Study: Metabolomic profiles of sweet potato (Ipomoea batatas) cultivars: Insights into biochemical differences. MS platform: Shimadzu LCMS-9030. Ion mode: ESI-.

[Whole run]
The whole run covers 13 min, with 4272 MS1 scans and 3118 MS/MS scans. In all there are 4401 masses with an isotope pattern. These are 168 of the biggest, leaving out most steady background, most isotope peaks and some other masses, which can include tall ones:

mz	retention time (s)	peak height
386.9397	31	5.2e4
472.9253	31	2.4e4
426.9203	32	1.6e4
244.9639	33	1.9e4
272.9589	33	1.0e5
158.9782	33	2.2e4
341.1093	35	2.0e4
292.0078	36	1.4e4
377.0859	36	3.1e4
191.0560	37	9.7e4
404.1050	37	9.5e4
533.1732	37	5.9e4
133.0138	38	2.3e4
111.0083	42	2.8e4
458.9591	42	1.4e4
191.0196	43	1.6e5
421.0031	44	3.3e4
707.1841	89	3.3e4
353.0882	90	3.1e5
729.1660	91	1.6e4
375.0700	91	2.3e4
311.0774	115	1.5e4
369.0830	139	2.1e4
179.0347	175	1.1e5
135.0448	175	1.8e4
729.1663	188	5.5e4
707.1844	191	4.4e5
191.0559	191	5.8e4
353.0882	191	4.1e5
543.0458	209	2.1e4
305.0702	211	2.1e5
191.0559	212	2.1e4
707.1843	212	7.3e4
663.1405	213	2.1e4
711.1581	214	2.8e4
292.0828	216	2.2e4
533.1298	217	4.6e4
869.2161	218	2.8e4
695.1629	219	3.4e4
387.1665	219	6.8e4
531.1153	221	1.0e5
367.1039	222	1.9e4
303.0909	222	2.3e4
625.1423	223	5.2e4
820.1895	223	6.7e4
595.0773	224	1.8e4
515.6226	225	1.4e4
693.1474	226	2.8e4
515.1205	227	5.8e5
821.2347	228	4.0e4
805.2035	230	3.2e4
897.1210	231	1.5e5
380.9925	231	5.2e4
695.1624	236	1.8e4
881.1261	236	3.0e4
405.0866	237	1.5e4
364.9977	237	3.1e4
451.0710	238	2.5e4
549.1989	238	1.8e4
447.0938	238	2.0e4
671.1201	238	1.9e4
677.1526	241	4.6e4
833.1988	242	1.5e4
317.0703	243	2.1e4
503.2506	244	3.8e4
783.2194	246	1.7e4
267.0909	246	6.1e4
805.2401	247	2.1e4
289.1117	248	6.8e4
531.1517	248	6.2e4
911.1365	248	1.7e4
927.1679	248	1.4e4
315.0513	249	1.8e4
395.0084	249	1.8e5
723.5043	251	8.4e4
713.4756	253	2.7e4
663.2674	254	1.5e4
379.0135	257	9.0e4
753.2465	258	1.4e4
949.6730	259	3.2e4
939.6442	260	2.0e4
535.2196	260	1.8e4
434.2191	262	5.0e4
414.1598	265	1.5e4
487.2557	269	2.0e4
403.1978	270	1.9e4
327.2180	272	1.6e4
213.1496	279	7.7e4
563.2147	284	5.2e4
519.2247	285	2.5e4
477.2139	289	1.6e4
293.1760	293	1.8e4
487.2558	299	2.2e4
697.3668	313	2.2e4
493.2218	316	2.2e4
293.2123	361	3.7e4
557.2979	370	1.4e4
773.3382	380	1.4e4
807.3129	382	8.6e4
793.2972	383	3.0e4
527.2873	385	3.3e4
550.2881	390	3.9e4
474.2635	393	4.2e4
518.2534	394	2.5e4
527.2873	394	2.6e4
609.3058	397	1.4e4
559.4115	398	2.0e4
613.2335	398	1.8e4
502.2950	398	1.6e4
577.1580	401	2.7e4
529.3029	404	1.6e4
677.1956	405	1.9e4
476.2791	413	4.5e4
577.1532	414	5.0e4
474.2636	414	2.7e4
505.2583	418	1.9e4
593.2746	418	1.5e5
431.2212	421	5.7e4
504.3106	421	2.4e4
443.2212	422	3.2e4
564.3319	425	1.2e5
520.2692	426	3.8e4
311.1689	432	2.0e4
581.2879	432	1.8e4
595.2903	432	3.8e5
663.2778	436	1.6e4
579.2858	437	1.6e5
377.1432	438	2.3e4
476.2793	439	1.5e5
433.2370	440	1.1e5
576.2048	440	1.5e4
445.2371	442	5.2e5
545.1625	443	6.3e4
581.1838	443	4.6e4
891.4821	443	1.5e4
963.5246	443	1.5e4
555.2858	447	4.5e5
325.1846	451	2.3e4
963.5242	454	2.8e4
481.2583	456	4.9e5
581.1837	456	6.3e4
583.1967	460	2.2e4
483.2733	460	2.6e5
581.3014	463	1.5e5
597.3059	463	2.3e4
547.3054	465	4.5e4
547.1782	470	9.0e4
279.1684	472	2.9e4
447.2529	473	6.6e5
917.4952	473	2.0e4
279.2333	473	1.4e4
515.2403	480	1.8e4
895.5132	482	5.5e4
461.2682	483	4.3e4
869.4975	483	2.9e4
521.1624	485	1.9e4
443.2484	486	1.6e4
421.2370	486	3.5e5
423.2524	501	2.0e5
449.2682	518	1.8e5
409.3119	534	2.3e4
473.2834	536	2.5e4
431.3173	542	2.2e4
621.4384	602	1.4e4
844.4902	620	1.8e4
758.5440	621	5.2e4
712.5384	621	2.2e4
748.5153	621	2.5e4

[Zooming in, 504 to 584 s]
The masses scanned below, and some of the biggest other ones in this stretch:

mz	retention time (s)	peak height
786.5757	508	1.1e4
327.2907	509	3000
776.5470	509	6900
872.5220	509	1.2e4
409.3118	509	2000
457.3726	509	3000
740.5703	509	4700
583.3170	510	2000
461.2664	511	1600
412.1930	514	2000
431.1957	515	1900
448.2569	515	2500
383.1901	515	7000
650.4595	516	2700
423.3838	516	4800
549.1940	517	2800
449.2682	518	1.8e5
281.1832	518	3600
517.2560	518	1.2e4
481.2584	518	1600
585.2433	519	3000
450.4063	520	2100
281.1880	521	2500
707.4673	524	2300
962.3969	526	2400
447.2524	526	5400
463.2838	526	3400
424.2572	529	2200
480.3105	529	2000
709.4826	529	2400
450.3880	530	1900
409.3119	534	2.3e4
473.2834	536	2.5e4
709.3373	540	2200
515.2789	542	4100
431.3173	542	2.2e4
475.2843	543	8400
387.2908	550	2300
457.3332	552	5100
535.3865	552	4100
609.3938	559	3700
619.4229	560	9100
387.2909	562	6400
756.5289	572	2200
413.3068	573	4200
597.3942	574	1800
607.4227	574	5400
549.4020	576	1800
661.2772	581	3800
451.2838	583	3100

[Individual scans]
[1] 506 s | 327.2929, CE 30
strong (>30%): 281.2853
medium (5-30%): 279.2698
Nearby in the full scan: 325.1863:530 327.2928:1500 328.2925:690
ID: The ion is C20H39O3-.
Annotated peaks:
  281.2853: C19H37O- loss of CH2O2
  279.2698: C19H35O- loss of CH4O2

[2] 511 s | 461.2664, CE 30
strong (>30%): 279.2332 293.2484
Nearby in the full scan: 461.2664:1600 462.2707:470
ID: Ion C23H42O7P-, likely [M-H]- of C23H43O7P; structure open.
Annotated peaks:
  293.2484: C19H33O2-
  279.2332: C18H31O2-
Chance of each structure for C23H43O7P [M-H]-:
  CCCCCC=CCC=CCCCCCCCC(=O)OCC(O)COP(=O)(O)OCC, p=0.29
  something else, p=0.71

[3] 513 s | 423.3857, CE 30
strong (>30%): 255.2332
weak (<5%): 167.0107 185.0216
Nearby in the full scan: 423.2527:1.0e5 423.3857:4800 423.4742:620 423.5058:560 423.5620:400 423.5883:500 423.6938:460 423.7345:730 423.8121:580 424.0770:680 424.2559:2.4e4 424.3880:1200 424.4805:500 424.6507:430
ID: Candidate ion formulas, none certain: C27H51O3-, score 0.83. Top candidate: [M-H]- of C27H52O3. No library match. The spectrum may be mixed.

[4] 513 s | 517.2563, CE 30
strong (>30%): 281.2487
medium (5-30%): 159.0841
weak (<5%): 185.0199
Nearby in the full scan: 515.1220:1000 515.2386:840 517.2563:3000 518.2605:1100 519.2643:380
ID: Ion C23H43NaO9P-, likely [M-H+HCOONa]- of C22H43O7P; structure open. Class: Glycerophospholipids. This ion alone may not settle the call.
Annotated peaks:
  281.2487: C18H33O2-

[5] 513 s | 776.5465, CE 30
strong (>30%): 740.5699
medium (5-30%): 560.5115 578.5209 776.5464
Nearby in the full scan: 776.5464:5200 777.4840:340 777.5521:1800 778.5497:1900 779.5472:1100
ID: Likely the lipid HexCer 36:2;O3 (C42H79NO9, [M+Cl]-).
Annotated peaks:
  776.5464: precursor
  740.5699: C42H78NO9- loss of HCl

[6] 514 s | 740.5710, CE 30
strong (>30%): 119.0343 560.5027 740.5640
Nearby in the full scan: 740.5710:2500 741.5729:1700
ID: Comes out with scan 5, and the two masses fit one molecule, C42H79NO9, as [M+Cl]- there and [M-H]- here. That would make the ion C42H78NO9-.
Annotated peaks:
  740.5640: precursor
  560.5027: C36H66NO3-
  119.0343: C4H7O4-

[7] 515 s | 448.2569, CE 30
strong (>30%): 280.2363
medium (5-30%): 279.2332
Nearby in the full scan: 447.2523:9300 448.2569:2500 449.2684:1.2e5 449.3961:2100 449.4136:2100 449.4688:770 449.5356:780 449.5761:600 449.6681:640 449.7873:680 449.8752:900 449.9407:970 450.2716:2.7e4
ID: Best ion formula, uncertain: C22H40O7P-. The selected precursor is its M+1 isotope peak.

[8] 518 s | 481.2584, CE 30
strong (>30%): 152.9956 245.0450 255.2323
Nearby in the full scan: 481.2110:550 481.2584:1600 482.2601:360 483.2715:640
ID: The ion is C22H42O9P-. Class: Glycerophospholipids.
Annotated peaks:
  255.2323: C16H31O2-
  152.9956: C3H6O5P-

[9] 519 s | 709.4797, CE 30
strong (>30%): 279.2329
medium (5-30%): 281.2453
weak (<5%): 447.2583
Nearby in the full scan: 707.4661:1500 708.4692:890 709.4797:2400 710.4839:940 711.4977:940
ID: Ion C40H70O8P-, likely [M-H]- of C40H71O8P; structure open. Class: Glycerophospholipids.
Annotated peaks:
  279.2329: C18H31O2-
Chance of each structure for C40H71O8P [M-H]-:
  CCC=CCC=CCC=CCCCCCCCC(=O)OC(COC(=O)CCCCCCCC=CCCCCCCCC)COP(=O)(O)OC, p=0.25
  CCC=CCC=CCC=CCCCCCCCCCC(=O)OC(COC(=O)CCCCCCCC=CCCCCCC)COP(=O)(O)OC, p=0.07
  CCCCC=CCC=CCCCCCCCC(=O)OCC(COP(=O)(O)OCC)OC(=O)CCCCCCCC=CCC=CCCCCC, p=0.06
  CCCC=CCC=CCCCCCCCC(=O)OCC(COP(=O)(O)OCCC)OC(=O)CCCCCCCC=CCC=CCCCCC, p=0.04
  something else, p=0.58

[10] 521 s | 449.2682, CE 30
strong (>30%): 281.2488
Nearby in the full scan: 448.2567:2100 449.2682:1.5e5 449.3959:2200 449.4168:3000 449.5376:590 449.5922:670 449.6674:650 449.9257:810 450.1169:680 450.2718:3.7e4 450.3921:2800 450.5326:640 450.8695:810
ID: Comes out with scan 4, and the two masses fit one molecule, C22H43O7P, as [M-H+HCOONa]- there and [M-H]- here. Tentatively CCCCCCCCC=CCCCCCCCC(=O)OCC(O)COP(=O)(O)OC or a related isomer (C22H43O7P, [M-H]-).
Annotated peaks:
  281.2488: C18H33O2-
Chance of each structure for C22H43O7P [M-H]-:
  CCCCCCCCC=CCCCCCCCC(=O)OCC(O)COP(=O)(O)OC, p=0.34
  CCCCCCCCC=CCCCCCCCC(=O)OC(CO)COP(=O)(O)OC, p=0.19
  (2-methoxy-3-phosphonooxypropyl) (Z)-octadec-9-enoate, CCCCCCCCC=CCCCCCCCC(=O)OCC(COP(=O)(O)O)OC, p=0.04
  something else, p=0.43

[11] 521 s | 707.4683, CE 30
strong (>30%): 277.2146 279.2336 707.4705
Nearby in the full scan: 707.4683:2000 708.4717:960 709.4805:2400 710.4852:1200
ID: Ion C40H68O8P-, likely [M-H]- of C40H69O8P; structure open. Class: Glycerophospholipids.
Annotated peaks:
  707.4705: precursor
  279.2336: C18H31O2-
Chance of each structure for C40H69O8P [M-H]-:
  CCCCCC=CCC=CCC=CCCCCC(=O)OCC(COP(=O)(O)OC)OC(=O)CCCCCCCC=CCC=CCCCCC (in silico), p=0.16
  something else, p=0.84

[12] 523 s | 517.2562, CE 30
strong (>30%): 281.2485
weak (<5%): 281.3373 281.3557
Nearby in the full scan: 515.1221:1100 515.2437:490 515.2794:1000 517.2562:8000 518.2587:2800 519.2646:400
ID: Elutes with scan 10, and the two masses fit one molecule, C22H43O7P, as [M-H]- there and [M-H+HCOONa]- here. The ion is then C23H43NaO9P-.
Annotated peaks:
  281.2485: C18H33O2-

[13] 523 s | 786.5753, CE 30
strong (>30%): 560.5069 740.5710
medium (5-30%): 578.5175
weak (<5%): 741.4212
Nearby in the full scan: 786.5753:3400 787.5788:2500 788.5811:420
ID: Comes out with scan 5, and the two masses fit one molecule, C42H79NO9, as [M+Cl]- there and [M+HCOO]- here. So this ion is probably C43H80NO11-.

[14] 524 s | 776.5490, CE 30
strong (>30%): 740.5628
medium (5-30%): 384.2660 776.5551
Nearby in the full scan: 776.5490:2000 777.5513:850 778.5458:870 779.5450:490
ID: Best ion formula, uncertain: C42H79ClNO9-. This ion alone may not settle the call.

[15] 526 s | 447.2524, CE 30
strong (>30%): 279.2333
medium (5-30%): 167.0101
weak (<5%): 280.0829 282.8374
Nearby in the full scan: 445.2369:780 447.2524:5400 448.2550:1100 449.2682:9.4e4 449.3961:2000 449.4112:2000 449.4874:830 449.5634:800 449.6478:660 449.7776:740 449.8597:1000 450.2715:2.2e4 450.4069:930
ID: Best ion formula, uncertain: C22H40O7P-. Class: Glycerophospholipids.
Annotated peaks:
  279.2333: C18H31O2-
Chance of each structure for C22H41O7P [M-H]-:
  CCCCCC=CCC=CCCCCCCCC(=O)OCC(O)COP(=O)(O)OC, p=0.41
  something else, p=0.59

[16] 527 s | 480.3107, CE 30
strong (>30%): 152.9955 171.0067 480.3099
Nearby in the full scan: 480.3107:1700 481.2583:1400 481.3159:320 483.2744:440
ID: Tentatively GP-NAE 18:0, CCCCCCCCCCCCCCCCCC(=O)NCCOP(=O)(O)OCC(O)CO or a related isomer (C23H48NO7P, [M-H]-).
Annotated peaks:
  480.3099: precursor
  171.0067: C3H8O6P-
  152.9955: C3H6O5P-
Chance of each structure for C23H48NO7P [M-H]-:
  GP-NAE 18:0, CCCCCCCCCCCCCCCCCC(=O)NCCOP(=O)(O)OCC(O)CO, p=0.48
  CCCCCCCCCCCCCCCCCC(=O)C(CN)OP(=O)(O)OCC(O)CO, p=0.05
  something else, p=0.47

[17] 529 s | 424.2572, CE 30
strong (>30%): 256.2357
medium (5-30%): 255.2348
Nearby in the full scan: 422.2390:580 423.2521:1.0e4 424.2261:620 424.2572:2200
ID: Best ion formula, uncertain: C20H40O7P-. The selected precursor is its M+1 isotope peak.

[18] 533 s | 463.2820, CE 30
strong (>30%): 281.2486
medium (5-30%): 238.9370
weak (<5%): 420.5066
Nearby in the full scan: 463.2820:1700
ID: Best ion formula, uncertain: C25H39N2O6-.
Annotated peaks:
  281.2486: C18H33O2-

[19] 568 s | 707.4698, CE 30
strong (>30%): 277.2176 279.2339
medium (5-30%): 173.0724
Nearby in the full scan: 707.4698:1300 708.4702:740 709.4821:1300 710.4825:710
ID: Best ion formula, uncertain: C40H68O8P-. A better scan would help confirm this.

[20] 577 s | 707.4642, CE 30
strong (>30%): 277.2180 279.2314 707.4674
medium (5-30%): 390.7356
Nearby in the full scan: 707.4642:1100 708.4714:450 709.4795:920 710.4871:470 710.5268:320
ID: [M-H]- of C40H69O8P; probably CCC=CCC=CCC=CCCCCCCCC(=O)OC(COC(=O)CCCCCCCC=CCC=CCCCCC)COP(=O)(O)OC or a near isomer. Class: Glycerophospholipids. A better scan would help confirm this.
Annotated peaks:
  707.4674: precursor
  277.2180: C18H29O2-
Chance of each structure for C40H69O8P [M-H]-:
  CCC=CCC=CCC=CCCCCCCCC(=O)OC(COC(=O)CCCCCCCC=CCC=CCCCCC)COP(=O)(O)OC, p=0.21
  CCC=CCC=CCC=CCCCCCCCC(=O)OC(COC(=O)CCCCCCCC=CCC=CCCCC)COP(=O)(O)OCC, p=0.03
  something else, p=0.76

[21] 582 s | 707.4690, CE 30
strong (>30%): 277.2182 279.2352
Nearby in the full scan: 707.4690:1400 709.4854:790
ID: Ion C40H68O8P-, likely [M-H]- of C40H69O8P; structure open. Class: Glycerophospholipids.
Annotated peaks:
  277.2182: C18H29O2-
Chance of each structure for C40H69O8P [M-H]-:
  CCCCCC=CCC=CCC=CCCCCC(=O)OCC(COP(=O)(O)OC)OC(=O)CCCCCCCC=CCC=CCCCCC (in silico), p=0.16
  something else, p=0.84

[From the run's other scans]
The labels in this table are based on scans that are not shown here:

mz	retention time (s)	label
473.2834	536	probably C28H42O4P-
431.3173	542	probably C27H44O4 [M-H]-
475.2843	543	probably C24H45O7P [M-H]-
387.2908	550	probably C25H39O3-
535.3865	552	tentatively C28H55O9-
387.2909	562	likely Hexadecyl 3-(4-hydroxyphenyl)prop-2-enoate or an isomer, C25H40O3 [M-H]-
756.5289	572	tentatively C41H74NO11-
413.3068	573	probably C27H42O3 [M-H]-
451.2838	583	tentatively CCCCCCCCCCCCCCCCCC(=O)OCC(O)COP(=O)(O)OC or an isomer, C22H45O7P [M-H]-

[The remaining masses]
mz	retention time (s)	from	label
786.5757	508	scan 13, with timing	probably [M+HCOO]- of the molecule that gives 776.5470 (likely HexCer 36:2;O3)
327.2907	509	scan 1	C20H39O3-
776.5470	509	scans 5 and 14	likely HexCer 36:2;O3, C42H79NO9 [M+Cl]-
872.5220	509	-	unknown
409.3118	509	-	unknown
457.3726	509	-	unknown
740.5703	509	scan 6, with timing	probably [M-H]- of the molecule that gives 776.5470 (likely HexCer 36:2;O3)
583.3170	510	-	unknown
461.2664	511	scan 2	probably C23H43O7P [M-H]-
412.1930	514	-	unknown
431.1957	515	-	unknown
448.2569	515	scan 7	perhaps an isotope peak of C22H40O7P-
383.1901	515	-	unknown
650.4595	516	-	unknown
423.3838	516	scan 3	unknown
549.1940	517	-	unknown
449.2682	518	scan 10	tentatively CCCCCCCCC=CCCCCCCCC(=O)OCC(O)COP(=O)(O)OC or an isomer, C22H43O7P [M-H]-
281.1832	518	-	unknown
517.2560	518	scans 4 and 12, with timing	probably [M-H+HCOONa]- of the molecule that gives 449.2682 (tentatively CCCCCCCCC=CCCCCCCCC(=O)OCC(O)COP(=O)(O)OC or an isomer)
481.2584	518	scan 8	C22H42O9P-
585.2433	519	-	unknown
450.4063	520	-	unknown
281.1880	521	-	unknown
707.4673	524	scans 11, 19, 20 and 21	likely CCC=CCC=CCC=CCCCCCCCC(=O)OC(COC(=O)CCCCCCCC=CCC=CCCCCC)COP(=O)(O)OC or an isomer, C40H69O8P [M-H]-
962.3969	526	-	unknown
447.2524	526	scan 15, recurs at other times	tentatively C22H40O7P- (perhaps background, or a peak's tail)
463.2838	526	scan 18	tentatively C25H39N2O6-
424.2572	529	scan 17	perhaps an isotope peak of C20H40O7P-
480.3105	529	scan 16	tentatively GP-NAE 18:0 or an isomer, C23H48NO7P [M-H]-
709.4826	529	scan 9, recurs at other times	probably C40H71O8P [M-H]- (perhaps background, or a peak's tail)
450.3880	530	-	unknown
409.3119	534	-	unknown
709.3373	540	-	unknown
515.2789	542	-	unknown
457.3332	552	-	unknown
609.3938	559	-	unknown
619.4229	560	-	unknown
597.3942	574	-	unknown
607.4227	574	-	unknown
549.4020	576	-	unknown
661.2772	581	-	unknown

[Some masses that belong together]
- At 509 s, 3 masses probably come from one molecule, likely HexCer 36:2;O3 (C42H79NO9): 776.5470 [M+Cl]-, 740.5703 [M-H]- and 786.5757 [M+HCOO]-.
- At 518 s, 2 masses probably come from one molecule, tentatively CCCCCCCCC=CCCCCCCCC(=O)OCC(O)COP(=O)(O)OC or an isomer (C22H43O7P): 449.2682 [M-H]- and 517.2560 [M-H+HCOONa]-.